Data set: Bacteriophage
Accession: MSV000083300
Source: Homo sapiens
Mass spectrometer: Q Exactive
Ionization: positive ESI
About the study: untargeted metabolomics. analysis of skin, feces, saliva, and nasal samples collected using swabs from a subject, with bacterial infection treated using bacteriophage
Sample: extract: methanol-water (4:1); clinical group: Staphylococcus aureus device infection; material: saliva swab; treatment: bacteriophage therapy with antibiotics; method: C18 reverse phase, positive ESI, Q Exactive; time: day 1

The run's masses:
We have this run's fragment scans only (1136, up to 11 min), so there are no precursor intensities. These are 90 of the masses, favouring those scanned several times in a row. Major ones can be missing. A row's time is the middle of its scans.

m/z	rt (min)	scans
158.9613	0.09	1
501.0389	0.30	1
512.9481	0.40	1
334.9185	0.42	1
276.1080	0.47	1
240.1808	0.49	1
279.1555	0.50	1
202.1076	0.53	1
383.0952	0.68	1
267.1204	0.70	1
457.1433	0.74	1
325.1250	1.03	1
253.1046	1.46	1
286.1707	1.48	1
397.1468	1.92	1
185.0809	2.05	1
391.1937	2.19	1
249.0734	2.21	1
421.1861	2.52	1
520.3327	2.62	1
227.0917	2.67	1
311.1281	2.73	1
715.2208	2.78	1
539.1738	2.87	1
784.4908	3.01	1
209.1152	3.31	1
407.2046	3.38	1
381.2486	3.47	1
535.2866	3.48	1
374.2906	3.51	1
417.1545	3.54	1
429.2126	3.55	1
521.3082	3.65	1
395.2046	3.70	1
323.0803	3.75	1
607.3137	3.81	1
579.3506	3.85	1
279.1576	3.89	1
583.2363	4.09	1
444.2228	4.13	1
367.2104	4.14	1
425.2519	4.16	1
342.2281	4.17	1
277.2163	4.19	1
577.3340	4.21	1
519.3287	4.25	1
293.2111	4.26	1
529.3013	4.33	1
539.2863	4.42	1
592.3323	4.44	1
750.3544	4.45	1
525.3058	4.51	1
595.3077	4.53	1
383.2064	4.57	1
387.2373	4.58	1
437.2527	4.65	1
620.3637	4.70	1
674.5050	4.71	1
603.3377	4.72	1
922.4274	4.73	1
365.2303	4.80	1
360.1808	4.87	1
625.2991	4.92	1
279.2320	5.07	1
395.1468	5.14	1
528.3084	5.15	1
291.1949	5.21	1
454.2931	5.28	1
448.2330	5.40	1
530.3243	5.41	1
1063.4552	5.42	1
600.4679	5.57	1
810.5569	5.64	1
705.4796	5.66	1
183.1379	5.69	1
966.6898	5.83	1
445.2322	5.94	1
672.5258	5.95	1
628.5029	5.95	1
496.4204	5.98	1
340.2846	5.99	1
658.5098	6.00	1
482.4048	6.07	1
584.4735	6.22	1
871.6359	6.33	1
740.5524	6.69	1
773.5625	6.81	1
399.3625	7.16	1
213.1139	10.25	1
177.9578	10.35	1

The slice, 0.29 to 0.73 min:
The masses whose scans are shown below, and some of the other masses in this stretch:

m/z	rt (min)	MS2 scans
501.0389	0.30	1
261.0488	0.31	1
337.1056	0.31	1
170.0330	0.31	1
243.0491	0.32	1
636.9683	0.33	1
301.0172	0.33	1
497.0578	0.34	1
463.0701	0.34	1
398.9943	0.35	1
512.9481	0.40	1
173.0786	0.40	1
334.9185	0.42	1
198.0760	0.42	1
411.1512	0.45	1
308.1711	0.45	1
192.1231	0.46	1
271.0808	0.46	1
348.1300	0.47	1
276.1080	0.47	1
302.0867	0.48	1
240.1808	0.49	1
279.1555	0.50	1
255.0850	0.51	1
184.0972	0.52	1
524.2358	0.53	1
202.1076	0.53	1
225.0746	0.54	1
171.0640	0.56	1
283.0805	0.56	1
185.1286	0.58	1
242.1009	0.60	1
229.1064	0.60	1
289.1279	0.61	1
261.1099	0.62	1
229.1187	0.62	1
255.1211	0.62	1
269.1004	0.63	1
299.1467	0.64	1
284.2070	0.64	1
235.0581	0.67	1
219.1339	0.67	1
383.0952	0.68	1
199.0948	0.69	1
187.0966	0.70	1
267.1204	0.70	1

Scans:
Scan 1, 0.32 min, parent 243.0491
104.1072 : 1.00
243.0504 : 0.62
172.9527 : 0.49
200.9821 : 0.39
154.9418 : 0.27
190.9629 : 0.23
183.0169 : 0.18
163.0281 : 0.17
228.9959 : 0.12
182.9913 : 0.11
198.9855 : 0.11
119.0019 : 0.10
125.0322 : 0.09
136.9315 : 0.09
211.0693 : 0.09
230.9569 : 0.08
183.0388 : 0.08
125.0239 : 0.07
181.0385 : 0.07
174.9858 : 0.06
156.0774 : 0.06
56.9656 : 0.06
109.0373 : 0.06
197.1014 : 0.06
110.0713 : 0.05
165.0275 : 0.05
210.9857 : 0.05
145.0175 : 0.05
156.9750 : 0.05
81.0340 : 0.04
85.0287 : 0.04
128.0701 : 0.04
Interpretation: By mass alone: 125.0239 C6H5O3+.

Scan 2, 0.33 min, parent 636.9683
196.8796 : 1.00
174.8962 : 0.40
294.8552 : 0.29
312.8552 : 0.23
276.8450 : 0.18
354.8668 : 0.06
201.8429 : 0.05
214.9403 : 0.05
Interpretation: Likely inorganic or metal-containing ion.

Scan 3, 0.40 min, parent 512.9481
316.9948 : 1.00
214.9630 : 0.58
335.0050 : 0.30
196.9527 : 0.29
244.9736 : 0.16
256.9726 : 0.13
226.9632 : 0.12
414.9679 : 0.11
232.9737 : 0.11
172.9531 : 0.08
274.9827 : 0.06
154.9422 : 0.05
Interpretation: Likely inorganic or metal-containing ion.

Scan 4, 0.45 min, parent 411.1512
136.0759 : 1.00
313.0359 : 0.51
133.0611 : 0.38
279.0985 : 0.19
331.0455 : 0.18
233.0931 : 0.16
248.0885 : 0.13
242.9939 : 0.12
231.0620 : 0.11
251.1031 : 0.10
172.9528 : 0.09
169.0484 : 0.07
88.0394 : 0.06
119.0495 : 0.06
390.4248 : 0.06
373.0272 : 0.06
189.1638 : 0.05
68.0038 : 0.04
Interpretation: Tentatively Tyr-Asp-Asn, NC(=O)CC(NC(=O)C(CC(=O)O)NC(=O)C(N)Cc1ccc(O)cc1)C(=O)O or a related isomer (C17H22N4O8, [M+H]+).
Annotated peaks: 88.0394 = C3H6NO2+; 119.0495 = C8H7O+; 133.0611 = C4H9N2O3+; 136.0759 = C8H10NO+; 189.1638 = C14H21+; 231.0620 = C8H11N2O6+; 233.0931 = C12H13N2O3+; 248.0885 = C8H14N3O6+; 251.1031 = C12H15N2O4+; 279.0985 = C13H15N2O5+

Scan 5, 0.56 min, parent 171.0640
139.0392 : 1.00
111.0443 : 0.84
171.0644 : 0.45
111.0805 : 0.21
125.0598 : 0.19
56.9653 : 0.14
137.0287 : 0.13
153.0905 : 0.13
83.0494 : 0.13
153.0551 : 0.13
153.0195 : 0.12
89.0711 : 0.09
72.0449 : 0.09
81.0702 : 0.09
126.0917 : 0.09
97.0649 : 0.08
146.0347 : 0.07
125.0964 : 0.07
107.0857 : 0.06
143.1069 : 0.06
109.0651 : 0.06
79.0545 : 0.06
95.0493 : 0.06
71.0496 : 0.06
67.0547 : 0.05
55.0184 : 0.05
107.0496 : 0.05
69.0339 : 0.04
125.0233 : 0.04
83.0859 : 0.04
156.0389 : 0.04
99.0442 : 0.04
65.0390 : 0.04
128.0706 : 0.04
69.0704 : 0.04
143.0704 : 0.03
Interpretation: By mass alone: 153.0551 C8H9O3+, 139.0392 C7H7O3+, 125.0598 C7H9O2+, 111.0805 C7H11O+, 111.0443 C6H7O2+, 109.0651 C7H9O+, 97.0649 C6H9O+, 95.0493 C6H7O+, 89.0711 C3H9N2O+, 83.0494 C5H7O+, 81.0702 C6H9+, 79.0545 C6H7+, 71.0496 C4H7O+, 67.0547 C5H7+.

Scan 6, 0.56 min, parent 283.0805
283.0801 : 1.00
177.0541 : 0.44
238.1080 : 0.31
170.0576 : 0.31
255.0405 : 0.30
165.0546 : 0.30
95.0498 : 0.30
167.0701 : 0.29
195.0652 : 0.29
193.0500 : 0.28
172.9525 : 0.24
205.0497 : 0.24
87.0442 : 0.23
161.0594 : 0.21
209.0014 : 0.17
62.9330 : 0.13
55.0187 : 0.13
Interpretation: Ion formula probably C13H15O7+. This scan alone may not settle the call.
Annotated peaks: 55.0187 = C3H3O+; 87.0442 = C4H7O2+; 95.0498 = C6H7O+; 161.0594 = C10H9O2+; 165.0546 = C9H9O3+; 167.0701 = C9H11O3+; 170.0576 = C8H10O4+•; 177.0541 = C10H9O3+; 193.0500 = C10H9O4+ (loss of C3H6O3); 195.0652 = C10H11O4+ (loss of C3H4O3); 205.0497 = C11H9O4+ (loss of C2H6O3); 283.0801 = C13H15O7+ (precursor)

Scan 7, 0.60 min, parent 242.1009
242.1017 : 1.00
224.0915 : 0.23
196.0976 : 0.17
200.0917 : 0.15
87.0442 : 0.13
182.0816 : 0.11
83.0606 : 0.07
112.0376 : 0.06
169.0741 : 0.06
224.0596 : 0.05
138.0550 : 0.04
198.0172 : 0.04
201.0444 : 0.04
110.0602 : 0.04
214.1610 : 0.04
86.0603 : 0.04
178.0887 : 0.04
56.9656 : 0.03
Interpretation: Neutral losses: H2O to 224.0915. By mass alone: 138.0550 C7H8NO2+, 110.0602 C6H8NO+, 87.0442 C4H7O2+, 86.0603 C4H8NO+, 83.0606 C4H7N2+.

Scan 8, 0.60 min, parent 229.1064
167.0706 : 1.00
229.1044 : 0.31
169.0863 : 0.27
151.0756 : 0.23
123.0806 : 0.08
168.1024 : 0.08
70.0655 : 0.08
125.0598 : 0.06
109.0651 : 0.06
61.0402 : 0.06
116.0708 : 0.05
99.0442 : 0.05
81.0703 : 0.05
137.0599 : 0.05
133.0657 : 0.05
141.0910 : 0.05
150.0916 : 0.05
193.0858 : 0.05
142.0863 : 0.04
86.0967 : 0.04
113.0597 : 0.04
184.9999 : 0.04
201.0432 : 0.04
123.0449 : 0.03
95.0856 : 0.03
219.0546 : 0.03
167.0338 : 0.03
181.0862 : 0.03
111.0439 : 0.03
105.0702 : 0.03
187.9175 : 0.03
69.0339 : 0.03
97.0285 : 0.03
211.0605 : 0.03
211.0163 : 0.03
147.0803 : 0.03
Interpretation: C11H17O5+; most likely C11H16O5 as [M+H]+. No structure assigned. This scan alone may not settle the call.
Candidates for C11H16O5 [M+H]+, with the chance of each: 3-(4-hydroxy-3,5-dimethoxyphenyl)propane-1,2-diol, COc1cc(CC(O)CO)cc(OC)c1O: 36%; chlamydospordiol, COc1cc(=O)oc(C(C)C(C)O)c1CO: 3%; other: 61%
Annotated peaks: 81.0703 = C6H9+; 99.0442 = C5H7O2+; 109.0651 = C7H9O+; 123.0806 = C8H11O+; 125.0598 = C7H9O2+; 133.0657 = C9H9O+; 137.0599 = C8H9O2+ (loss of C3H8O3); 141.0910 = C8H13O2+ (loss of C3H4O3); 151.0756 = C9H11O2+ (loss of C2H6O3); 167.0706 = C9H11O3+ (loss of C2H6O2); 169.0863 = C9H13O3+ (loss of C2H4O2); 193.0858 = C11H13O3+ (loss of 2 H2O)

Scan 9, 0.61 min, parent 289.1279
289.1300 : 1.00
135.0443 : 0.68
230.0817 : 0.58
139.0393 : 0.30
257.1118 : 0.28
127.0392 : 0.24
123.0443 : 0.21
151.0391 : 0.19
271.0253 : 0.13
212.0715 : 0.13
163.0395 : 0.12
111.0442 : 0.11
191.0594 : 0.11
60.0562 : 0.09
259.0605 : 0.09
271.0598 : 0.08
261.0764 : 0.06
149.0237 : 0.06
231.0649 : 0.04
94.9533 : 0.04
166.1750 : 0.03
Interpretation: By mass alone: 139.0393 C7H7O3+, 127.0392 C6H7O3+, 123.0443 C7H7O2+, 111.0442 C6H7O2+.

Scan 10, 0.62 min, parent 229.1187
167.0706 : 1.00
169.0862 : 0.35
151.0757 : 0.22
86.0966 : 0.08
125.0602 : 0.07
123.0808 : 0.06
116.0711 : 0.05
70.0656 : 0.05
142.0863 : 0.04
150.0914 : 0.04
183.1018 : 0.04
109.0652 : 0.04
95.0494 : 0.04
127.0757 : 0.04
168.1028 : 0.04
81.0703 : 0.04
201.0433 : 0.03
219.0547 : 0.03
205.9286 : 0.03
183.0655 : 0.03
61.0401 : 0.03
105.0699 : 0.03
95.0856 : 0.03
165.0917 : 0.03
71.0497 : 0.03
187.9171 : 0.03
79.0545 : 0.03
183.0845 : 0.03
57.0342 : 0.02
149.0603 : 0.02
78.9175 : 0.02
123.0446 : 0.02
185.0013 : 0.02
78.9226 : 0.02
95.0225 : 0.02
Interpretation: C10H17N2O4+; most likely C10H16N2O4 as [M+H]+. No structure assigned.
Annotated peaks: 70.0656 = C4H8N+; 86.0966 = C5H12N+; 109.0652 = C7H9O+; 116.0711 = C5H10NO2+; 123.0808 = C8H11O+; 125.0602 = C7H9O2+; 142.0863 = C7H12NO2+ (loss of C3H5NO2); 150.0914 = C9H12NO+ (loss of CH5NO3); 151.0757 = C9H11O2+ (loss of CH6N2O2); 167.0706 = C9H11O3+ (loss of CH6N2O); 169.0862 = C9H13O3+ (loss of CH4N2O)

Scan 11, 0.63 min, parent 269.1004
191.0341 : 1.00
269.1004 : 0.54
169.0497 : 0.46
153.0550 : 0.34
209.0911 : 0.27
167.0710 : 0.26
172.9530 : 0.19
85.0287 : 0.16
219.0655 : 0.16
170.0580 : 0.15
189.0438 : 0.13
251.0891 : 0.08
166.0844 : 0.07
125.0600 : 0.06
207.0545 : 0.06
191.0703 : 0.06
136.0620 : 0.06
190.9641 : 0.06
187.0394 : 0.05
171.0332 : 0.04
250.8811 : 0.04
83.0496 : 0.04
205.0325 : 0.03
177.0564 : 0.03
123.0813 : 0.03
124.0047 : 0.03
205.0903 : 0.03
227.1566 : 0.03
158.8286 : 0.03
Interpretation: By mass alone: 169.0497 C8H9O4+, 153.0550 C8H9O3+, 136.0620 C5H6N5+, 125.0600 C7H9O2+, 85.0287 C4H5O2+.

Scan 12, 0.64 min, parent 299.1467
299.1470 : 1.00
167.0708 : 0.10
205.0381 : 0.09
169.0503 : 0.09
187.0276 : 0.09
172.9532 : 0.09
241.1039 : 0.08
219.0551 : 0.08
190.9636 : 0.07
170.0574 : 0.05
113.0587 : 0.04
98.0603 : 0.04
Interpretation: Ion formula probably C13H24NaO6+. This scan alone may not settle the call.

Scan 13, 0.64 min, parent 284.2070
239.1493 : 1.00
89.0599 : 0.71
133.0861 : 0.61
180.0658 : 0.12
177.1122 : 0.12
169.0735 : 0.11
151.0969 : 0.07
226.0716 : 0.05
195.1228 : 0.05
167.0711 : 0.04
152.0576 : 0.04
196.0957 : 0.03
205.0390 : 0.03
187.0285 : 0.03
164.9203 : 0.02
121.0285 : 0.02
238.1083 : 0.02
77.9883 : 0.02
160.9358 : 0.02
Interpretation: [M+NH4]+ of C12H26O6; best candidate, uncertain: 3,6,9,12,15-Pentaoxaheptadecan-1-ol, CCOCCOCCOCCOCCOCCO.
Candidates for C12H26O6 [M+NH4]+, with the chance of each: 3,6,9,12,15-Pentaoxaheptadecan-1-ol, CCOCCOCCOCCOCCOCCO: 53%; other: 47%
Annotated peaks: 89.0599 = C4H9O2+; 133.0861 = C6H13O3+; 151.0969 = C6H15O4+; 195.1228 = C8H19O5+ (loss of C4H11NO); 239.1493 = C10H23O6+ (loss of C2H7N)

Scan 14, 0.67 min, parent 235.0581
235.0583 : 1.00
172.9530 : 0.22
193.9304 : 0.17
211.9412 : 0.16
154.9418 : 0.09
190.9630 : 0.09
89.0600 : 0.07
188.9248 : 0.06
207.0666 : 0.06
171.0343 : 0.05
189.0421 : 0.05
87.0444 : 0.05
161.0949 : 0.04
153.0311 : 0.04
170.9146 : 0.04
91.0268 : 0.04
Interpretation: By mass alone: 89.0600 C4H9O2+, 87.0444 C4H7O2+. Commonly read as 89.0600 (polyethylene glycol unit), though other structures fit.

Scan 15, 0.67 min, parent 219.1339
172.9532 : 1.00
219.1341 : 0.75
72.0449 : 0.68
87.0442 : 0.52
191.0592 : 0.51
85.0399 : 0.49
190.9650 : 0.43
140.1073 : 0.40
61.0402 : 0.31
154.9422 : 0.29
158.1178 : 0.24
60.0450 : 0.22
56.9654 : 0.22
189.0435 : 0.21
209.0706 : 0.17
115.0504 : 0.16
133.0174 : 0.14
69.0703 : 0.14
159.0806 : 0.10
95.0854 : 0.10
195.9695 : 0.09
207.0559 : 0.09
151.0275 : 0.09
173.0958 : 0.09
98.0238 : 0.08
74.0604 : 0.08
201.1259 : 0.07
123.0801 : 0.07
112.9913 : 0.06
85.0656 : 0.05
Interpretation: C9H19N2O4+; most likely C9H18N2O4 as [M+H]+. No structure assigned.
Annotated peaks: 60.0450 = C2H6NO+; 69.0703 = C5H9+; 72.0449 = C3H6NO+; 74.0604 = C3H8NO+; 85.0399 = C3H5N2O+; 85.0656 = C5H9O+; 87.0442 = C4H7O2+; 95.0854 = C7H11+; 98.0238 = C4H4NO2+; 115.0504 = C4H7N2O2+; 123.0801 = C8H11O+; 140.1073 = C8H14NO+ (loss of CH5NO3); 158.1178 = C8H16NO2+ (loss of CH3NO2); 219.1341 = C9H19N2O4+ (precursor)

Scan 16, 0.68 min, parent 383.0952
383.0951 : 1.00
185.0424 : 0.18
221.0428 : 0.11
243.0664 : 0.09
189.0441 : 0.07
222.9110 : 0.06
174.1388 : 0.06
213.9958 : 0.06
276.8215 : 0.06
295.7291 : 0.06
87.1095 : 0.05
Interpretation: Ion formula probably C15H20NaO10+.
Candidates for C15H20O10 [M+Na]+, with the chance of each: Benzoic acid + 1O, 2MeO, O-Hex, COc1cc(C(=O)OC2OC(CO)C(O)C(O)C2O)cc(OC)c1O: 9%; Glucosyringic acid, COc1cc(C(=O)O)cc(OC)c1OC1OC(CO)C(O)C(O)C1O: 5%; COc1cc(OC)c(OC2OC(CO)C(O)C(O)C2O)c(C(=O)O)c1: 4%; COc1cc(C(=O)O)cc(CO)c1OC1OC(CO)C(O)C(O)C1O: 3%; COc1cc(C(=O)OC2OC(CO)C(O)C(O)C2O)cc(O)c1OC: 3%; other: 76%
Annotated peaks: 185.0424 = C6H10NaO5+; 221.0428 = C9H10NaO5+; 243.0664 = C14H11O4+; 383.0951 = C15H20NaO10+ (precursor)

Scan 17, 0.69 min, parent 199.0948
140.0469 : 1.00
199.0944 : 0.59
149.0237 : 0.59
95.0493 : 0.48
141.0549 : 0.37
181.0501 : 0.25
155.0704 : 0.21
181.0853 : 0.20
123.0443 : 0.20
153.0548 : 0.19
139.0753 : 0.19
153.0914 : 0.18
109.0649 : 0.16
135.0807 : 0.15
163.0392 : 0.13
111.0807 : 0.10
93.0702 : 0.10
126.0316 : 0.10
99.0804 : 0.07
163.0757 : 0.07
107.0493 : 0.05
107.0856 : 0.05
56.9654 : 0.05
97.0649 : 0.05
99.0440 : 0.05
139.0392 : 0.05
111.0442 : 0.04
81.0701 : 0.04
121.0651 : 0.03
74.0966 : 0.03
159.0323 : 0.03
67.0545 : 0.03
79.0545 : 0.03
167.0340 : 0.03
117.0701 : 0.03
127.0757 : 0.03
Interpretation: Neutral losses: H2O to 181.0853. By mass alone: 155.0704 C8H11O3+, 153.0548 C8H9O3+, 141.0549 C7H9O3+, 135.0807 C9H11O+, 123.0443 C7H7O2+, 111.0807 C7H11O+, 109.0649 C7H9O+, 107.0856 C8H11+, 107.0493 C7H7O+, 99.0804 C6H11O+, 95.0493 C6H7O+.

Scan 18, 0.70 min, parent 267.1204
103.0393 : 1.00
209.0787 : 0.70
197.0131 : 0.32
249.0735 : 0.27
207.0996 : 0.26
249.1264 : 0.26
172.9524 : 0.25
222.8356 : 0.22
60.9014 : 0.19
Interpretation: Neutral losses: C2H4O2 to 207.0996. By mass alone: 103.0393 C4H7O3+.

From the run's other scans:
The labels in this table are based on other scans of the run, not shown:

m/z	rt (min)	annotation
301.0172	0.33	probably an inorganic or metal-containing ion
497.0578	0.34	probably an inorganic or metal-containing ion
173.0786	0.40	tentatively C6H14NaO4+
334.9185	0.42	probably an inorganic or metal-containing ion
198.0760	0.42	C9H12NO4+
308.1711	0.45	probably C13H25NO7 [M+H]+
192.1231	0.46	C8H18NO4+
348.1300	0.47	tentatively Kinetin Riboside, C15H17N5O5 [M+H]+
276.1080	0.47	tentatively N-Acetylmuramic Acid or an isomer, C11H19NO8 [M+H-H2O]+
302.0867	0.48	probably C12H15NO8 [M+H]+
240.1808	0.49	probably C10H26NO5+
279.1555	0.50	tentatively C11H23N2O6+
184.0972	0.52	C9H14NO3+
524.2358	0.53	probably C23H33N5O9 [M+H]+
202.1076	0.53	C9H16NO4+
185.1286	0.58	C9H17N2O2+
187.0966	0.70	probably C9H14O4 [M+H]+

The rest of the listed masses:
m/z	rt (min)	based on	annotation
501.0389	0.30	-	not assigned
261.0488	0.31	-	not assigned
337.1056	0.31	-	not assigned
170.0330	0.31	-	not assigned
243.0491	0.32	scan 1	not assigned
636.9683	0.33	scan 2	probably an inorganic or metal-containing ion
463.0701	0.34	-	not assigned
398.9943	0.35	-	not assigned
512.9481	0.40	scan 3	probably an inorganic or metal-containing ion
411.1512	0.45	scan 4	tentatively Tyr-Asp-Asn or an isomer, C17H22N4O8 [M+H]+
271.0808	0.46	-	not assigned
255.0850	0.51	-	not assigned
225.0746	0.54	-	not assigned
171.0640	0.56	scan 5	not assigned
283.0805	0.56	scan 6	tentatively C13H15O7+
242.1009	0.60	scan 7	not assigned
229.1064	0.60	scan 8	probably C11H16O5 [M+H]+
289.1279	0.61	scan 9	not assigned
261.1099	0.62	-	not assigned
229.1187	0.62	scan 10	probably C10H16N2O4 [M+H]+
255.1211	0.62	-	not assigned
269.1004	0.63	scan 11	not assigned
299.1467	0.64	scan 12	tentatively C13H24NaO6+
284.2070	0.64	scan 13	tentatively 3,6,9,12,15-Pentaoxaheptadecan-1-ol, C12H26O6 [M+NH4]+, usually a lab contaminant
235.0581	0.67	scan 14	not assigned
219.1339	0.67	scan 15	probably C9H18N2O4 [M+H]+
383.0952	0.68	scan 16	tentatively C15H20NaO10+
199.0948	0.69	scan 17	not assigned
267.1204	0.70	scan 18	not assigned